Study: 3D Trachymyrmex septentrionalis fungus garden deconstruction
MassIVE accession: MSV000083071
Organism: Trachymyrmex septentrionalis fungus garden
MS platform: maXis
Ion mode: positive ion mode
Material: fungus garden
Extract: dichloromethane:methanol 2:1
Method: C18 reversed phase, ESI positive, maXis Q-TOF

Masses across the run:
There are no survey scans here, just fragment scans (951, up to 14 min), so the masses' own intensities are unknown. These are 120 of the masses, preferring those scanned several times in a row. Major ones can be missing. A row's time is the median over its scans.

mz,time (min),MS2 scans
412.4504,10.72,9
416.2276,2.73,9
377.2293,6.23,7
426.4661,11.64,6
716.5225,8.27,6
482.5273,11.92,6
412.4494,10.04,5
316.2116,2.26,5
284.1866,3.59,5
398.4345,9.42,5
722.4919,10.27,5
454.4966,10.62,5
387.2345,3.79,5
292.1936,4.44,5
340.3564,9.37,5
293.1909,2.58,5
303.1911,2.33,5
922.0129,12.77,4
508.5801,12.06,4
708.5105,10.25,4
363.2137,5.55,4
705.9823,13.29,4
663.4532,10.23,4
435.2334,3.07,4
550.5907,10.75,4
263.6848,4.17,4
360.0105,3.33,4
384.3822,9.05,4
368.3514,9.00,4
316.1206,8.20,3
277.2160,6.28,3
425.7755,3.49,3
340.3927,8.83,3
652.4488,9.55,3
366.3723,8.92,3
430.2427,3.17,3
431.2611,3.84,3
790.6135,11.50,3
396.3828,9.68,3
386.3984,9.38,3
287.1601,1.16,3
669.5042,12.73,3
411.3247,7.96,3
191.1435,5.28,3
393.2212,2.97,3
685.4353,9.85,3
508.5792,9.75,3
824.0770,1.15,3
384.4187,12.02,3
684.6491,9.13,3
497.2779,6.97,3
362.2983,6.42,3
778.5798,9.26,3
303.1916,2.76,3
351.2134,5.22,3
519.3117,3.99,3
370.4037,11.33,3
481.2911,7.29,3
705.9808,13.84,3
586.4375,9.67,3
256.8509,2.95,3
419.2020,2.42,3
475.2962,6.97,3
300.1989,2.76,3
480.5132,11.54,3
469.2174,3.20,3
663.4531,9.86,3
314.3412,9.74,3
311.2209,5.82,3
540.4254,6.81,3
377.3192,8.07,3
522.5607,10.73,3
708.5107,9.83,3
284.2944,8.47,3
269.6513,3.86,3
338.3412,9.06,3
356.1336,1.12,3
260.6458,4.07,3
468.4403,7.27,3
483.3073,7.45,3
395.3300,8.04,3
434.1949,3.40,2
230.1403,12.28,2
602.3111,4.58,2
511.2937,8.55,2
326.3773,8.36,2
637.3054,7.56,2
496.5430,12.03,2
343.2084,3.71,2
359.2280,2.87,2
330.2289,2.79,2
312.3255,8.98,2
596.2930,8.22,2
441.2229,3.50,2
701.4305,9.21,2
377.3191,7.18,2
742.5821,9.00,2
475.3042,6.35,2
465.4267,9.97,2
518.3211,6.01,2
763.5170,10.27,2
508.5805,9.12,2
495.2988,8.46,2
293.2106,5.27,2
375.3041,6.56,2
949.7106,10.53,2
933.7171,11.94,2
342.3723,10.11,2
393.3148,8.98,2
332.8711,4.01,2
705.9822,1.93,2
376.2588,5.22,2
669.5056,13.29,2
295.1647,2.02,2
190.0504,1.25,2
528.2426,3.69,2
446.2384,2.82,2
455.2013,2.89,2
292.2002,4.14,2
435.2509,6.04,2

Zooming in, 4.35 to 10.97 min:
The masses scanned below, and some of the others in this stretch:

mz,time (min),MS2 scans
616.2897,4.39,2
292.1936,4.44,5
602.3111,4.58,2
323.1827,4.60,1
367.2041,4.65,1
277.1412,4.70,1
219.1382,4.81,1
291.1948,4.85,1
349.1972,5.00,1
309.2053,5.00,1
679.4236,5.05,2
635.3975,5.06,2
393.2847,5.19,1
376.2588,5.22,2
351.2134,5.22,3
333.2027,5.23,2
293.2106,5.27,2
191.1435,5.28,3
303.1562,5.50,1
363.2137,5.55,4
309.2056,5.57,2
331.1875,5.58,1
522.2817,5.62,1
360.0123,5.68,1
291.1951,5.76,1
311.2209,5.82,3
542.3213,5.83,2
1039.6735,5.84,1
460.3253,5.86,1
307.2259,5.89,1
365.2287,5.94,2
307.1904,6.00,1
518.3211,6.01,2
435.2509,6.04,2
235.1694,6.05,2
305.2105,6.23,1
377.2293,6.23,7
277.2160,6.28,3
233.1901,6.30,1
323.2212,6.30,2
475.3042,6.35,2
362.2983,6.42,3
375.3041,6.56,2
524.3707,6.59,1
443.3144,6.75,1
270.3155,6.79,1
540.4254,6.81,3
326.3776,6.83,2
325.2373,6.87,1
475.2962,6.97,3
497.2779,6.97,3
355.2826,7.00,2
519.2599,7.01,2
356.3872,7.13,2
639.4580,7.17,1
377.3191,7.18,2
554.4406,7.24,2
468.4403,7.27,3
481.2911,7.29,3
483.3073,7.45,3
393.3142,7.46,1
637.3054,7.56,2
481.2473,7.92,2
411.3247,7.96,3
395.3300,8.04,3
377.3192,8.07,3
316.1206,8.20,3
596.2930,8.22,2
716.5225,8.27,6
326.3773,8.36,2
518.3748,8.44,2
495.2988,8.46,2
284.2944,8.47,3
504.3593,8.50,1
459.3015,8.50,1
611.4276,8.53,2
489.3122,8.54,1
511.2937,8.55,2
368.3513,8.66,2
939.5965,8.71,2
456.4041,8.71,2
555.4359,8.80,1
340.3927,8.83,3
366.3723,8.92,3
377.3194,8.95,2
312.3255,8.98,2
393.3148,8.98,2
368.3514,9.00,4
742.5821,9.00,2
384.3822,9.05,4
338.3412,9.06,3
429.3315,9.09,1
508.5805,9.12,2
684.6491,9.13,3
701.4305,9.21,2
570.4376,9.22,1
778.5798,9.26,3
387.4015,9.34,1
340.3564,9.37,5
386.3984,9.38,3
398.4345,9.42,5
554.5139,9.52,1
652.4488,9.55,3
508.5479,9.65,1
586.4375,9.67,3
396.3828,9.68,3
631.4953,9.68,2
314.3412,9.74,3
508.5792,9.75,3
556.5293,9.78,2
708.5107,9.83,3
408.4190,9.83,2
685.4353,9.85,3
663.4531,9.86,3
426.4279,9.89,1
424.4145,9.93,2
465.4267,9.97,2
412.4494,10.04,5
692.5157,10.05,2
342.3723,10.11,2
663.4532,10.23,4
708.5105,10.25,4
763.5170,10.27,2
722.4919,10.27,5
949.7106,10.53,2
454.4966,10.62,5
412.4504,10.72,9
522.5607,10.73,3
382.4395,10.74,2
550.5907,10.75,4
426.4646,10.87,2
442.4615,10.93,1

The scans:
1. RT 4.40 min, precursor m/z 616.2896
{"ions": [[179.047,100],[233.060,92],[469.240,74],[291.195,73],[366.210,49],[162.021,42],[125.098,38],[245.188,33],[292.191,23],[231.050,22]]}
Low-mass fragments fit 125.098 C8H13O+.

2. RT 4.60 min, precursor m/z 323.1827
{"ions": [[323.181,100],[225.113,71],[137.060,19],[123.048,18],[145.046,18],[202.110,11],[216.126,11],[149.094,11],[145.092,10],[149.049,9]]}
No annotation.

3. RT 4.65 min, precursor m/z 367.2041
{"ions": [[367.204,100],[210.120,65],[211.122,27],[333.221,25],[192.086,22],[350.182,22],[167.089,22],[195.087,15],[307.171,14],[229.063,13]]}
No confident match or formula.

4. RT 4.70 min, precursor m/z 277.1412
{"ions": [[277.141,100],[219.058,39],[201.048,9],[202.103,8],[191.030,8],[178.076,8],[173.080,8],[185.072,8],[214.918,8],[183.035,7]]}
Ion formula C14H22NaO4+; adduct and structure open. This ion alone may not settle the call.

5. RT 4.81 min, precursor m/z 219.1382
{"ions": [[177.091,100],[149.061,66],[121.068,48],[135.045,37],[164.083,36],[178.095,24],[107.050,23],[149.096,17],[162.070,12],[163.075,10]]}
Ion formula C14H19O2+; adduct and structure open. Estimated probability 0.98.
Structure candidates, most likely first:
  2,2,7,7-tetramethyl-3,6-dihydrofuro[3,2-g][1]benzofuran, CC1(C)Cc2ccc3c(c2O1)OC(C)(C)C3 as [M+H]+, p=23%
  2,2-dimethyl-7-(2-methylprop-2-enoxy)-3H-1-benzofuran, C=C(C)COc1cccc2c1OC(C)(C)C2 as [M+H]+, p=5%
  CC(C)(O)COc1cccc2c1OC(C)(C)C2 as [M+H-H2O]+, p=4%
  3,7-dimethyl-2,3,4,7,8,9-hexahydropyrano[2,3-g]chromene, CC1COc2cc3c(cc2C1)OC(C)CC3 as [M+H]+, p=3%
  not listed, p=65%
Peaks:
  m/z 107.050 C7H7O+
  m/z 135.045 C8H7O2+ (loss of C6H12)
  m/z 149.061 C9H9O2+ (loss of C5H10)
  m/z 149.096 C10H13O+ (loss of C4H6O)
  m/z 163.075 C10H11O2+ (loss of C4H8)
  m/z 164.083 C10H12O2+•
  m/z 177.091 C11H13O2+ (loss of C3H6)

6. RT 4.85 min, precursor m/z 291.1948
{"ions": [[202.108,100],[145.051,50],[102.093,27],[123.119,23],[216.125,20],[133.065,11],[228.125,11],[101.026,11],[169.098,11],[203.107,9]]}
Ion formula probably C18H27O3+. This scan alone may not settle the call. Much of the strong signal is not assigned to this ion.

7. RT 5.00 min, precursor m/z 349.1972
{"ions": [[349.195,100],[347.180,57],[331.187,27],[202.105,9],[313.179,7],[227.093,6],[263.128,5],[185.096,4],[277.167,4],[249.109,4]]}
Mass differences fit H2O to 331.187.

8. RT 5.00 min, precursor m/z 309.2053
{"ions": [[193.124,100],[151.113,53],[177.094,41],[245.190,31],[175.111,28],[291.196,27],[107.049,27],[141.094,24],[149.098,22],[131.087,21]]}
Ion formula C18H29O4+; adduct and structure open. Estimated probability 1.00.
Peaks:
  m/z 107.049 C7H7O+
  m/z 131.087 C10H11+
  m/z 151.113 C10H15O+
  m/z 193.124 C12H17O2+
  m/z 245.190 C17H25O+ (loss of CH2O2 + H2O)
  m/z 291.196 C18H27O3+ (loss of H2O)

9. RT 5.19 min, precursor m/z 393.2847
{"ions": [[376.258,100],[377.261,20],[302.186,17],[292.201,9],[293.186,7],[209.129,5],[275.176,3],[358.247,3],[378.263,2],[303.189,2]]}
Tentatively CC(C)(C)C(=O)Nc1cc(NC(=O)C(C)(C)C)cc(NC(=O)C(C)(C)C)c1 (C21H33N3O3, [M+NH4]+). Estimated probability 0.67. Class: Benzene and substituted derivatives.
Structure candidates for C21H33N3O3 [M+NH4]+, most likely first:
  CC(C)(C)C(=O)Nc1cc(NC(=O)C(C)(C)C)cc(NC(=O)C(C)(C)C)c1, p=67%
  N-[3,5-bis(2-methylbutanoylamino)phenyl]-2-methylbutanamide, CCC(C)C(=O)Nc1cc(NC(=O)C(C)CC)cc(NC(=O)C(C)CC)c1, p=5%
  not listed, p=28%
Peaks:
  m/z 209.129 C11H17N2O2+
  m/z 292.201 C16H26N3O2+
  m/z 293.186 C16H25N2O3+
  m/z 376.258 C21H34N3O3+ (loss of NH3)

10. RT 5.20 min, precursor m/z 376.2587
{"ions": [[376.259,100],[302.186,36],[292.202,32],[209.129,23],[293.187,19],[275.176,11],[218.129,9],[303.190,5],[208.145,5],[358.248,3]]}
Appears at about the same time as scan 9, and together they fit one molecule, C21H33N3O3, as [M+NH4]+ there and [M+H]+ here. That would make the ion C21H34N3O3+.
Peaks:
  m/z 208.145 C11H18N3O+
  m/z 209.129 C11H17N2O2+
  m/z 218.129 C12H16N3O+
  m/z 275.176 C16H23N2O2+
  m/z 292.202 C16H26N3O2+ (loss of C5H8O)
  m/z 293.187 C16H25N2O3+ (loss of C5H9N)
  m/z 302.186 C17H24N3O2+ (loss of C4H10O)
  m/z 358.248 C21H32N3O2+ (loss of H2O)
  m/z 376.259 precursor

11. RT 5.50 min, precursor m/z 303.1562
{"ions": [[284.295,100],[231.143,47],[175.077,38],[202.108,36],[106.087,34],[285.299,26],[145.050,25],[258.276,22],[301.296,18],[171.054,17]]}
Low-mass fragments fit 106.087 C4H12NO2+.

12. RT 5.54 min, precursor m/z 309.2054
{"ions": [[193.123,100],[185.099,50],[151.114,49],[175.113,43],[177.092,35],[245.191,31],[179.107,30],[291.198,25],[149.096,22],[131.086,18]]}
Ion formula C18H29O4+; adduct and structure open. Estimated probability 1.00.
Peaks:
  m/z 131.086 C10H11+
  m/z 149.096 C10H13O+
  m/z 175.113 C12H15O+
  m/z 177.092 C11H13O2+
  m/z 179.107 C11H15O2+
  m/z 193.123 C12H17O2+
  m/z 245.191 C17H25O+ (loss of CH2O2 + H2O)
  m/z 291.198 C18H27O3+ (loss of H2O)

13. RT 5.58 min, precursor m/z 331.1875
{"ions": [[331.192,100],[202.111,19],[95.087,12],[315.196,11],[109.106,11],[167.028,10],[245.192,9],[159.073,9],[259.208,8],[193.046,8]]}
Ion formula probably C18H28NaO4+. This scan alone may not settle the call.

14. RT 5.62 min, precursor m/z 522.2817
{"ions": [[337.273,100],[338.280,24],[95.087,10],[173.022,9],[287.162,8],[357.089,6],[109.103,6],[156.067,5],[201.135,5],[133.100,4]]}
Ion formula C24H45NO9P+; adduct and structure open. Estimated probability 0.99. Class: Glycerophospholipids.
Peaks:
  m/z 173.022 C3H10O6P+
  m/z 287.162 C11H28O6P+
  m/z 337.273 C21H37O3+

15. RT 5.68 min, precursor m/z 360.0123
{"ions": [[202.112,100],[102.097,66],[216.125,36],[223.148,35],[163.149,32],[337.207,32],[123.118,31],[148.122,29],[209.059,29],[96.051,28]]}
Low-mass fragments fit 123.118 C9H15+.

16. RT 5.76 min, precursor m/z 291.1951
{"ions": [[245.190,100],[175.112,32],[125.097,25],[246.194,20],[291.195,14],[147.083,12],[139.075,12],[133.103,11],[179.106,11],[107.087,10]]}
Ion formula C18H27O3+; adduct and structure open. Estimated probability 0.99.
Peaks:
  m/z 125.097 C8H13O+
  m/z 133.103 C10H13+
  m/z 139.075 C8H11O2+
  m/z 175.112 C12H15O+
  m/z 245.190 C17H25O+ (loss of CH2O2)
  m/z 291.195 precursor

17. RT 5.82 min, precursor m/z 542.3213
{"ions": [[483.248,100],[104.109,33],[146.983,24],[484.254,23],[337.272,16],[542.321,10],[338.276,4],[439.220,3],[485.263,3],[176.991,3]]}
Likely formula C26H50NO7P ([M+Na]+, ion C26H50NNaO7P+). Estimated probability 0.99.
Peaks:
  m/z 146.983 C2H5NaO4P+
  m/z 337.272 C19H38NaO3+
  m/z 483.248 C23H41NaO7P+ (loss of C3H9N)
  m/z 542.321 precursor

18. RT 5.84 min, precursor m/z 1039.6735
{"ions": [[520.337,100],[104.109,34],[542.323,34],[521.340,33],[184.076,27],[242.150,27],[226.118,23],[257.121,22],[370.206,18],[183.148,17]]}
Comes out with scan 17, and together they fit one molecule, C26H50NO7P, as [M+Na]+ there and [2M+H]+ here. The ion is then C52H101N2O14P2+.
Peaks:
  m/z 184.076 C12H10NO+

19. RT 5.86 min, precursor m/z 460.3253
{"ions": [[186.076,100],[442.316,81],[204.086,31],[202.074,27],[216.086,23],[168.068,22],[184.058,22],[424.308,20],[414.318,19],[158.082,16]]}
Ion formula C24H46NO7+; adduct and structure open. Estimated probability 0.93.
Peaks:
  m/z 158.082 C7H12NO3+
  m/z 186.076 C8H12NO4+
  m/z 204.086 C8H14NO5+
  m/z 424.308 C24H42NO5+ (loss of 2 H2O)
  m/z 442.316 C24H44NO6+ (loss of H2O)

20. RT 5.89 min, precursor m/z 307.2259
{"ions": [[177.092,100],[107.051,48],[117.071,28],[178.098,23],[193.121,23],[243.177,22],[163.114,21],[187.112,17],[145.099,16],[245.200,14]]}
Ion formula probably C19H31O3+. This scan alone may not settle the call.

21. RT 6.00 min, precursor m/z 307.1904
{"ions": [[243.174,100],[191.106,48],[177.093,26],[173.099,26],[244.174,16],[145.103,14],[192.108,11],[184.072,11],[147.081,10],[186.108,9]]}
Ion formula C18H27O4+; adduct and structure open. Estimated probability 0.95.
Peaks:
  m/z 147.081 C10H11O+
  m/z 191.106 C12H15O2+
  m/z 243.174 C17H23O+ (loss of CH2O2 + H2O)

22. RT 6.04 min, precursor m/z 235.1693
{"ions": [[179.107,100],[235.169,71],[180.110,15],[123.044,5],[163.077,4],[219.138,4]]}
Best structure, with high confidence: 3,5-Ditert-butyl-4-hydroxybenzaldehyde, CC(C)(C)c1cc(C=O)cc(C(C)(C)C)c1O (C15H22O2, [M+H]+). Estimated probability 0.91.
Structure candidates for C15H22O2 [M+H]+, most likely first:
  3,5-Ditert-butyl-4-hydroxybenzaldehyde, CC(C)(C)c1cc(C=O)cc(C(C)(C)C)c1O, p=91%
  3,5-Di-tert-butylsalicylaldehyde, CC(C)(C)c1cc(C=O)c(O)c(C(C)(C)C)c1, p=5%
  not listed, p=4%
Peaks:
  m/z 123.044 C7H7O2+
  m/z 179.107 C11H15O2+ from *c1cc(C=O)cc(C(C)(C)C)c1O
  m/z 235.169 precursor

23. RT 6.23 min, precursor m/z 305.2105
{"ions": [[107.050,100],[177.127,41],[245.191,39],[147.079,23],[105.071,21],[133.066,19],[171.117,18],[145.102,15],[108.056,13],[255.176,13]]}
Ion formula C19H29O3+; adduct and structure open. Estimated probability 0.99.
Structure candidates for C19H28O3 [M+H]+, most likely first:
  CCC=CCC1C(=O)C=CC1CC=CCCCCC(=O)OC (in silico), p=10%
  not listed, p=90%
Peaks:
  m/z 107.050 C7H7O+
  m/z 133.066 C9H9O+
  m/z 145.102 C11H13+
  m/z 171.117 C13H15+
  m/z 177.127 C12H17O+
  m/z 245.191 C17H25O+ (loss of C2H4O2)
  m/z 255.176 C18H23O+

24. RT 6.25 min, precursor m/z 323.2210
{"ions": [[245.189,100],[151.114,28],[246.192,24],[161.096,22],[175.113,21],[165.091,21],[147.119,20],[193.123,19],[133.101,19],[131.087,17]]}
Likely formula C19H30O4 ([M+H]+, ion C19H31O4+).

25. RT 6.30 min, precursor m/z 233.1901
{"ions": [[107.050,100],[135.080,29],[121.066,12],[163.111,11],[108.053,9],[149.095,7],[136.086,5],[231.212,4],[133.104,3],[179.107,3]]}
Ion formula C16H25O+; adduct and structure open. Estimated probability 1.00.
Peaks:
  m/z 107.050 C7H7O+
  m/z 121.066 C8H9O+
  m/z 135.080 C9H11O+ (loss of C7H14)
  m/z 163.111 C11H15O+ (loss of C5H10)

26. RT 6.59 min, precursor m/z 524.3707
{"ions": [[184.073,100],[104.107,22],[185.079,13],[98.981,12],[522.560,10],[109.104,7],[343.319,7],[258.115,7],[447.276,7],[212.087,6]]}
Ion formula C26H55NO7P+; adduct and structure open. Estimated probability 1.00. Class: Glycerophospholipids.
Peaks:
  m/z 104.107 C5H14NO+
  m/z 184.073 C5H15NO4P+

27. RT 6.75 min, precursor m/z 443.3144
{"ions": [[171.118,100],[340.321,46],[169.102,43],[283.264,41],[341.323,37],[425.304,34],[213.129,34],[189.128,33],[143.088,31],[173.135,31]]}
Ion formula C28H43O4+; adduct and structure open. Estimated probability 0.96.
Peaks:
  m/z 169.102 C13H13+
  m/z 171.118 C13H15+
  m/z 189.128 C13H17O+
  m/z 213.129 C15H17O+
  m/z 283.264 C18H35O2+
  m/z 341.323 C25H41+

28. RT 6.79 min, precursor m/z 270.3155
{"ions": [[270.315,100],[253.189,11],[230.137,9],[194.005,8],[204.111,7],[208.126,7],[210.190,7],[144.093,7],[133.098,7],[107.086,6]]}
Ion formula probably C18H40N+.

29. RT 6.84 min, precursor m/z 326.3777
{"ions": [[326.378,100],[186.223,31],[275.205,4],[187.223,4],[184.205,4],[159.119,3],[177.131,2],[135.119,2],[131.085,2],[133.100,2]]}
[M]+ of C22H48N; a weak lead is Didecyl-dimethylammonium, CCCCCCCCCC[N+](C)(C)CCCCCCCCCC or something close to it. Estimated probability 0.57. Class: Organonitrogen compounds.
Peaks:
  m/z 186.223 C12H28N+
  m/z 326.378 precursor

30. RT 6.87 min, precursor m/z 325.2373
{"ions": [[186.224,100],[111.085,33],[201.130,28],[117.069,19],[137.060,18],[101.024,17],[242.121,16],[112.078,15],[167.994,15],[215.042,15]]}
Ion formula probably C19H33O4+. This spectrum alone may not be enough to confirm it. Much of the strong signal is not assigned to this ion.

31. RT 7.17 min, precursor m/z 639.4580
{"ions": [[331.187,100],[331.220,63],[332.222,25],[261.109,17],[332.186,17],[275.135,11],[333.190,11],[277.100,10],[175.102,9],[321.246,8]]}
Ion formula probably C38H64NaO6+. This scan alone may not settle the call.

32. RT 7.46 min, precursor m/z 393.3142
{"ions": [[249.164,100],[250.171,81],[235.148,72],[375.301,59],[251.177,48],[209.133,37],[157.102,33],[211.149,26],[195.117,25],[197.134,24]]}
Ion formula probably C28H41O+. Estimated probability 0.86.
Peaks:
  m/z 157.102 C12H13+
  m/z 195.117 C15H15+
  m/z 197.134 C15H17+
  m/z 209.133 C16H17+
  m/z 211.149 C16H19+
  m/z 235.148 C18H19+
  m/z 249.164 C19H21+
  m/z 250.171 C19H22+•

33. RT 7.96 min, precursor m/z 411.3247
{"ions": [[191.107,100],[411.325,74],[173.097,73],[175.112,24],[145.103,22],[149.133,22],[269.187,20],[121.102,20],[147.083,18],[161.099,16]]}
Ion formula C28H43O2+; adduct and structure open. Estimated probability 0.99. Class: Steroids and steroid derivatives.
Structure candidates, most likely first:
  Ergosterol peroxide, CC(C)C(C)C=CC(C)C1CCC2C1(C)CCC1C23C=CC2(CC(O)CCC12C)OO3 as [M+H-H2O]+, p=12%
  C=C(CCC(C)C1CCC2C3=C(CCC21C)C1(C)CCC(O)CC1=CC3=O)C(C)C as [M+H]+ (in silico), p=6%
  cyathisterone, CC(C)C(C)C=CC(C)C1CCC2C3=CC(=O)C4CC(=O)CCC4(C)C3CCC21C as [M+H]+, p=4%
  not listed, p=78%
Peaks:
  m/z 121.102 C9H13+
  m/z 145.103 C11H13+
  m/z 149.133 C11H17+
  m/z 173.097 C12H13O+
  m/z 175.112 C12H15O+
  m/z 191.107 C12H15O2+
  m/z 411.325 precursor

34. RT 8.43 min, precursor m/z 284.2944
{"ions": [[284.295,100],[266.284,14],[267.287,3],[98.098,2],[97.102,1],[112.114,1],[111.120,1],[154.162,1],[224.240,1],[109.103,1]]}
Likely formula C18H37NO ([M+H]+, ion C18H38NO+). Estimated probability 0.97.
Structure candidates for C18H37NO [M+H]+, most likely first:
  N-octadecylidenehydroxylamine, CCCCCCCCCCCCCCCCCC=NO, p=32%
  N-octadecan-2-ylidenehydroxylamine, CCCCCCCCCCCCCCCCC(C)=NO, p=13%
  not listed, p=55%
Peaks:
  m/z 97.102 C7H13+
  m/z 266.284 C18H36N+ (loss of H2O)
  m/z 284.295 precursor

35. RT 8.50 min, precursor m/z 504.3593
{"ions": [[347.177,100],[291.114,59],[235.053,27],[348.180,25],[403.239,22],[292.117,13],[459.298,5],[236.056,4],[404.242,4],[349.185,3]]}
Tentatively bis(2,4-ditert-butylphenyl) ethyl phosphite, CCOP(Oc1ccc(C(C)(C)C)cc1C(C)(C)C)Oc1ccc(C(C)(C)C)cc1C(C)(C)C (C30H47O3P, [M+NH4]+). This scan alone may not settle the call. Estimated probability 0.58.
Structure candidates for C30H47O3P [M+NH4]+, most likely first:
  bis(2,4-ditert-butylphenyl) ethyl phosphite, CCOP(Oc1ccc(C(C)(C)C)cc1C(C)(C)C)Oc1ccc(C(C)(C)C)cc1C(C)(C)C, p=58%
  not listed, p=42%
Peaks:
  m/z 235.053 C12H12O3P+
  m/z 291.114 C16H20O3P+
  m/z 347.177 C20H28O3P+
  m/z 403.239 C24H36O3P+

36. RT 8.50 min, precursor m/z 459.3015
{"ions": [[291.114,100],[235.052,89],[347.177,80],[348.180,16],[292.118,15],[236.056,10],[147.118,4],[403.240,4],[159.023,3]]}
Likely formula C28H43O3P ([M+H]+, ion C28H44O3P+). Estimated probability 0.91.
Structure candidates for C28H43O3P [M+H]+, most likely first:
  bis(2,4-ditert-butylphenyl) hydrogen phosphite, CC(C)(C)c1ccc(OP(O)Oc2ccc(C(C)(C)C)cc2C(C)(C)C)c(C(C)(C)C)c1, p=49%
  bis(3,5-ditert-butylphenyl) hydrogen phosphite, CC(C)(C)c1cc(OP(O)Oc2cc(C(C)(C)C)cc(C(C)(C)C)c2)cc(C(C)(C)C)c1, p=3%
  bis(3,4-ditert-butylphenyl) hydrogen phosphite, CC(C)(C)c1ccc(OP(O)Oc2ccc(C(C)(C)C)c(C(C)(C)C)c2)cc1C(C)(C)C, p=3%
  not listed, p=45%
Peaks:
  m/z 147.118 C11H15+
  m/z 235.052 C12H12O3P+
  m/z 291.114 C16H20O3P+
  m/z 347.177 C20H28O3P+
  m/z 403.240 C24H36O3P+ (loss of C4H8)

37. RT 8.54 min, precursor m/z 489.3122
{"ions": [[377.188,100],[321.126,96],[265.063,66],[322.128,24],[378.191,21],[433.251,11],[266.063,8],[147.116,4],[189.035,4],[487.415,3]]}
Likely formula C29H45O4P ([M+H]+, ion C29H46O4P+). Estimated probability 0.95. Class: Organic phosphoric acids and derivatives.
Peaks:
  m/z 265.063 C13H14O4P+
  m/z 321.126 C17H22O4P+
  m/z 377.188 C21H30O4P+
  m/z 433.251 C25H38O4P+ (loss of C4H8)

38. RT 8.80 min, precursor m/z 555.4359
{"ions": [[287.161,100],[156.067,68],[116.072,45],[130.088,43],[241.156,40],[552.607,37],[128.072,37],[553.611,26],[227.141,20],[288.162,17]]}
Low-mass fragments fit 156.067 C7H10NO3+, 130.088 C6H12NO2+, 116.072 C5H10NO2+.

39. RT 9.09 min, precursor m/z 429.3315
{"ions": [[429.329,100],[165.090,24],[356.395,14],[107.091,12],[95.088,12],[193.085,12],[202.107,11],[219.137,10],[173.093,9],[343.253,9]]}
Unknown.

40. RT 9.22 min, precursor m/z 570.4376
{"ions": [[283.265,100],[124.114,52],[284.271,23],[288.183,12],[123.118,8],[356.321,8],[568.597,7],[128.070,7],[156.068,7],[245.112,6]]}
Ion formula probably C32H60NO7+. This scan alone may not settle the call. Estimated probability 0.79.
Peaks:
  m/z 123.118 C9H15+
  m/z 283.265 C18H35O2+
  m/z 288.183 C14H26NO5+

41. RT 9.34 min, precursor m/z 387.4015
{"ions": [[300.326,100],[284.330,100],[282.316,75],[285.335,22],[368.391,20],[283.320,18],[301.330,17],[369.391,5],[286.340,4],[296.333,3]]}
Ion formula probably C24H52NO2+. What was isolated is the M+1 isotope of that ion. Estimated probability 0.73.

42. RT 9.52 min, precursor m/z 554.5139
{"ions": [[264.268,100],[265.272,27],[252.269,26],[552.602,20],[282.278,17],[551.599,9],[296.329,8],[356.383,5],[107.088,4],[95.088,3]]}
Tentative formulas, best first: C34H68NO4+, score 0.59. If C34H68NO4+: assigned ions: 282.278 C18H36NO+, 264.268 C18H34N+, 252.269 C17H34N+.

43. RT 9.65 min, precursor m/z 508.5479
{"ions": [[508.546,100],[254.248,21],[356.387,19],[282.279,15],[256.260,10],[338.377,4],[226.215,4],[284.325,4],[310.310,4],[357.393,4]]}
Ion formula C34H70NO+; adduct and structure open. This scan alone may not settle the call.

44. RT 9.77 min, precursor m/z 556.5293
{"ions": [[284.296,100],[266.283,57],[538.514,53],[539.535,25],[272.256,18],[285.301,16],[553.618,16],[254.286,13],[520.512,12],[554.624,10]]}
Likely formula C34H69NO4 ([M+H]+, ion C34H70NO4+).

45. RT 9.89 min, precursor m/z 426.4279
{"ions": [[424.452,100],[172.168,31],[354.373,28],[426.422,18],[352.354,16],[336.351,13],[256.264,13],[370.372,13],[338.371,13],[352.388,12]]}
Ion formula probably C27H56NO2+. This scan alone may not settle the call.

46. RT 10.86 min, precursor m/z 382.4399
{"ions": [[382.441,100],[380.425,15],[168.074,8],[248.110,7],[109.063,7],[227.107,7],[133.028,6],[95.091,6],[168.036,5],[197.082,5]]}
Ion formula probably C26H56N+.

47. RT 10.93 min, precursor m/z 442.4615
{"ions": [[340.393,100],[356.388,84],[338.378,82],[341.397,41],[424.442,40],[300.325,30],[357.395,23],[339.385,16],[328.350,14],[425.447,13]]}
Tentative formulas, best first: C28H60NO2+, score 0.51. The first would be C28H59NO2 as [M+H]+. If C28H60NO2+: assigned product ions: 356.388 C23H50NO+, 340.393 C23H50N+, 338.378 C23H48N+.

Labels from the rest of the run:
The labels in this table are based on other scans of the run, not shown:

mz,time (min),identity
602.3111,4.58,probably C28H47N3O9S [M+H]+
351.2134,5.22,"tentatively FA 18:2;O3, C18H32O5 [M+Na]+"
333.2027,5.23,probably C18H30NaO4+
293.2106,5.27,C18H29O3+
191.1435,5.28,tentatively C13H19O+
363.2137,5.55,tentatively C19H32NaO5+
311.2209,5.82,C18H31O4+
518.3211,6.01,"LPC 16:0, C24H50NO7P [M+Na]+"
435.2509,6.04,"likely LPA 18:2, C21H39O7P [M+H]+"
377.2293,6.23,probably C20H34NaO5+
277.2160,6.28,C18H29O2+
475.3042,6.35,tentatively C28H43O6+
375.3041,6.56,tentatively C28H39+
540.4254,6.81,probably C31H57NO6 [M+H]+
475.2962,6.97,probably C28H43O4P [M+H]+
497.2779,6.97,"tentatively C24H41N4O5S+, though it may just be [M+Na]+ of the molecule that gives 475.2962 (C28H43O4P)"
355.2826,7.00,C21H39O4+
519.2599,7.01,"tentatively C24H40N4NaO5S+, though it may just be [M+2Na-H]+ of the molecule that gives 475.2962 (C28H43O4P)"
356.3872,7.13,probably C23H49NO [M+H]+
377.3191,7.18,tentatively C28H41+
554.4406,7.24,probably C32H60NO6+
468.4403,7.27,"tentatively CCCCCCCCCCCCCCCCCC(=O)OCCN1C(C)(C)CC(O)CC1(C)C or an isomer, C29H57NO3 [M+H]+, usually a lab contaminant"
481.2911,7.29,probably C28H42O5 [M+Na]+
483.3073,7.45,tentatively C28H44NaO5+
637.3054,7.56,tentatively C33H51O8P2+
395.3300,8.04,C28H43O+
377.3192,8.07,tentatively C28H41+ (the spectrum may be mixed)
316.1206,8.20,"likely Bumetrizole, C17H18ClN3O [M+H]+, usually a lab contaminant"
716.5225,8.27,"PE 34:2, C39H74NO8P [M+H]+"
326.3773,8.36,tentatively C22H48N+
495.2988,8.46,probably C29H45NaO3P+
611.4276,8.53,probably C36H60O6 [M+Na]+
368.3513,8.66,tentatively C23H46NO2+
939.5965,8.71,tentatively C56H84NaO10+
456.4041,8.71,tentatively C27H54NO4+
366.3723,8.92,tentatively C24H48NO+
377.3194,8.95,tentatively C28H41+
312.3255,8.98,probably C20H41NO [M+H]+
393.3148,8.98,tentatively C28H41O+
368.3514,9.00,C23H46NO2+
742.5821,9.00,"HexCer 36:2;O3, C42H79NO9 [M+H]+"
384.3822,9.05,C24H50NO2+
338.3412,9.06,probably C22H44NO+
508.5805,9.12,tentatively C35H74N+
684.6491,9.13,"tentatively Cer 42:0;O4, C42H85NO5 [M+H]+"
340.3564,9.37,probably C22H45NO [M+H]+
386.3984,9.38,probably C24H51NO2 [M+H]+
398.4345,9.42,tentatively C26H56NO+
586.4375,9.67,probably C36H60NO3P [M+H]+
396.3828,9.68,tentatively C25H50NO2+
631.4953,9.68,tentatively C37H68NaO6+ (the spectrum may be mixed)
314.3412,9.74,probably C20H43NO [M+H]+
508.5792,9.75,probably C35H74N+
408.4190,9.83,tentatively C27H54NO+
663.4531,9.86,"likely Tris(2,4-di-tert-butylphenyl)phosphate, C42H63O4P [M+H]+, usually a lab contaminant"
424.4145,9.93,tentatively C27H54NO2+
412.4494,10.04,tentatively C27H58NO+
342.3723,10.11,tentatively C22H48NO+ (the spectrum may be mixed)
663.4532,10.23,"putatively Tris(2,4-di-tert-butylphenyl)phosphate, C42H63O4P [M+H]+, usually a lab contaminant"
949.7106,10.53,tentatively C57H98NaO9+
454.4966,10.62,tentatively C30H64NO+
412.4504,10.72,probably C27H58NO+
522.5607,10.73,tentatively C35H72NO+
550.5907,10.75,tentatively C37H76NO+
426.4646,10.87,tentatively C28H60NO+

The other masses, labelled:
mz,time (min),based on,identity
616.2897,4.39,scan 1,unlabelled
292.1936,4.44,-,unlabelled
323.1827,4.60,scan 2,unlabelled
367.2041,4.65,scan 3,unlabelled
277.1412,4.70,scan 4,probably C14H22NaO4+
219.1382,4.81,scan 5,C14H19O2+
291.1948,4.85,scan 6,tentatively C18H27O3+ (the spectrum may be mixed)
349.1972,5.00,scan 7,unlabelled
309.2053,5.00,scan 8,C18H29O4+
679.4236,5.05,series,"probably a PEG-type polymer or detergent, in a series 44.026 Da apart in neutral mass"
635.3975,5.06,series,"probably a PEG-type polymer or detergent, in a series 44.026 Da apart in neutral mass"
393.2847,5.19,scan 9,"tentatively CC(C)(C)C(=O)Nc1cc(NC(=O)C(C)(C)C)cc(NC(=O)C(C)(C)C)c1, C21H33N3O3 [M+NH4]+, usually a lab contaminant"
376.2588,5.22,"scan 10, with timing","probably [M+H]+ of the molecule that gives 393.2847 (C21H33N3O3), usually a lab contaminant"
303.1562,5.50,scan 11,unlabelled
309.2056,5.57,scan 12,C18H29O4+
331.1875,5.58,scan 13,tentatively C18H28NaO4+
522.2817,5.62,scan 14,C24H45NO9P+
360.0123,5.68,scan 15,unlabelled
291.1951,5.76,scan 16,C18H27O3+
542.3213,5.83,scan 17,probably C26H50NO7P [M+Na]+
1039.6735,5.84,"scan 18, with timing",probably [2M+H]+ of the molecule that gives 542.3213 (C26H50NO7P)
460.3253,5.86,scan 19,C24H46NO7+
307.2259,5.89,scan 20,tentatively C19H31O3+
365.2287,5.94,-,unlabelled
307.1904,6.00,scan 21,C18H27O4+
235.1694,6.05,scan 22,"3,5-Ditert-butyl-4-hydroxybenzaldehyde, C15H22O2 [M+H]+, usually a lab contaminant"
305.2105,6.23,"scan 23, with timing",probably [M+H-H2O]+ of the molecule that gives 323.2212 (C19H30O4)
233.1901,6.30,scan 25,C16H25O+
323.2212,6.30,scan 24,probably C19H30O4 [M+H]+
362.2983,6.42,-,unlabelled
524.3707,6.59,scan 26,C26H55NO7P+
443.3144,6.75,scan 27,C28H43O4+
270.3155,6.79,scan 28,tentatively C18H40N+
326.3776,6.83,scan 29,"tentatively Didecyl-dimethylammonium or an isomer, C22H48N [M]+, usually a lab contaminant"
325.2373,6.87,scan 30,tentatively C19H33O4+ (the spectrum may be mixed)
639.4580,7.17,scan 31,tentatively C38H64NaO6+
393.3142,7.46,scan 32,tentatively C28H41O+
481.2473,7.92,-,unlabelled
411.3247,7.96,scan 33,C28H43O2+
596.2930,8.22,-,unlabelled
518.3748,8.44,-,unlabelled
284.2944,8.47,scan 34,probably C18H37NO [M+H]+
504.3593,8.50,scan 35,"tentatively bis(2,4-ditert-butylphenyl) ethyl phosphite, C30H47O3P [M+NH4]+, usually a lab contaminant"
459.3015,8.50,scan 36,probably C28H43O3P [M+H]+
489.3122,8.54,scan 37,probably C29H45O4P [M+H]+
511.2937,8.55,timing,probably [M+Na]+ of the molecule that gives 489.3122 (C29H45O4P)
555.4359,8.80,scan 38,unlabelled
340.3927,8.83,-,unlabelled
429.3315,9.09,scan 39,unlabelled
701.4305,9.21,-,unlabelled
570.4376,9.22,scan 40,tentatively C32H60NO7+
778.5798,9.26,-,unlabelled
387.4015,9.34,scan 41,perhaps an isotope peak of C24H52NO2+
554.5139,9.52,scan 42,unlabelled
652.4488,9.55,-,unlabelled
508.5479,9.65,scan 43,probably C34H70NO+
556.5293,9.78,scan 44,probably C34H69NO4 [M+H]+
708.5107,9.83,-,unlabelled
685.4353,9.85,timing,"probably [M+Na]+ of the molecule that gives 663.4531 (likely Tris(2,4-di-tert-butylphenyl)phosphate), usually a lab contaminant"
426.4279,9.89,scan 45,tentatively C27H56NO2+
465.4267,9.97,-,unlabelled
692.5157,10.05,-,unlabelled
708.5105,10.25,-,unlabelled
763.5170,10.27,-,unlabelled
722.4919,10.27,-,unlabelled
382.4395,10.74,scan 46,tentatively C26H56N+
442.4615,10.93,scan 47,unlabelled

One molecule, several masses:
- At 5.19 min, 2 masses probably come from one molecule, tentatively CC(C)(C)C(=O)Nc1cc(NC(=O)C(C)(C)C)cc(NC(=O)C(C)(C)C)c1 (C21H33N3O3), usually a lab contaminant: 393.2847 [M+NH4]+ and 376.2588 [M+H]+.
- At 5.83 min, 2 masses probably come from one molecule, C26H50NO7P: 542.3213 [M+Na]+ and 1039.6735 [2M+H]+.
- At 6.30 min, 2 masses probably come from one molecule, C19H30O4: 323.2212 [M+H]+ and 305.2105 [M+H-H2O]+.
- At 8.54 min, 2 masses probably come from one molecule, C29H45O4P: 489.3122 [M+H]+ and 511.2937 [M+Na]+.
- At 9.86 min, 2 masses probably come from one molecule, likely Tris(2,4-di-tert-butylphenyl)phosphate (C42H63O4P), usually a lab contaminant: 663.4531 [M+H]+ and 685.4353 [M+Na]+.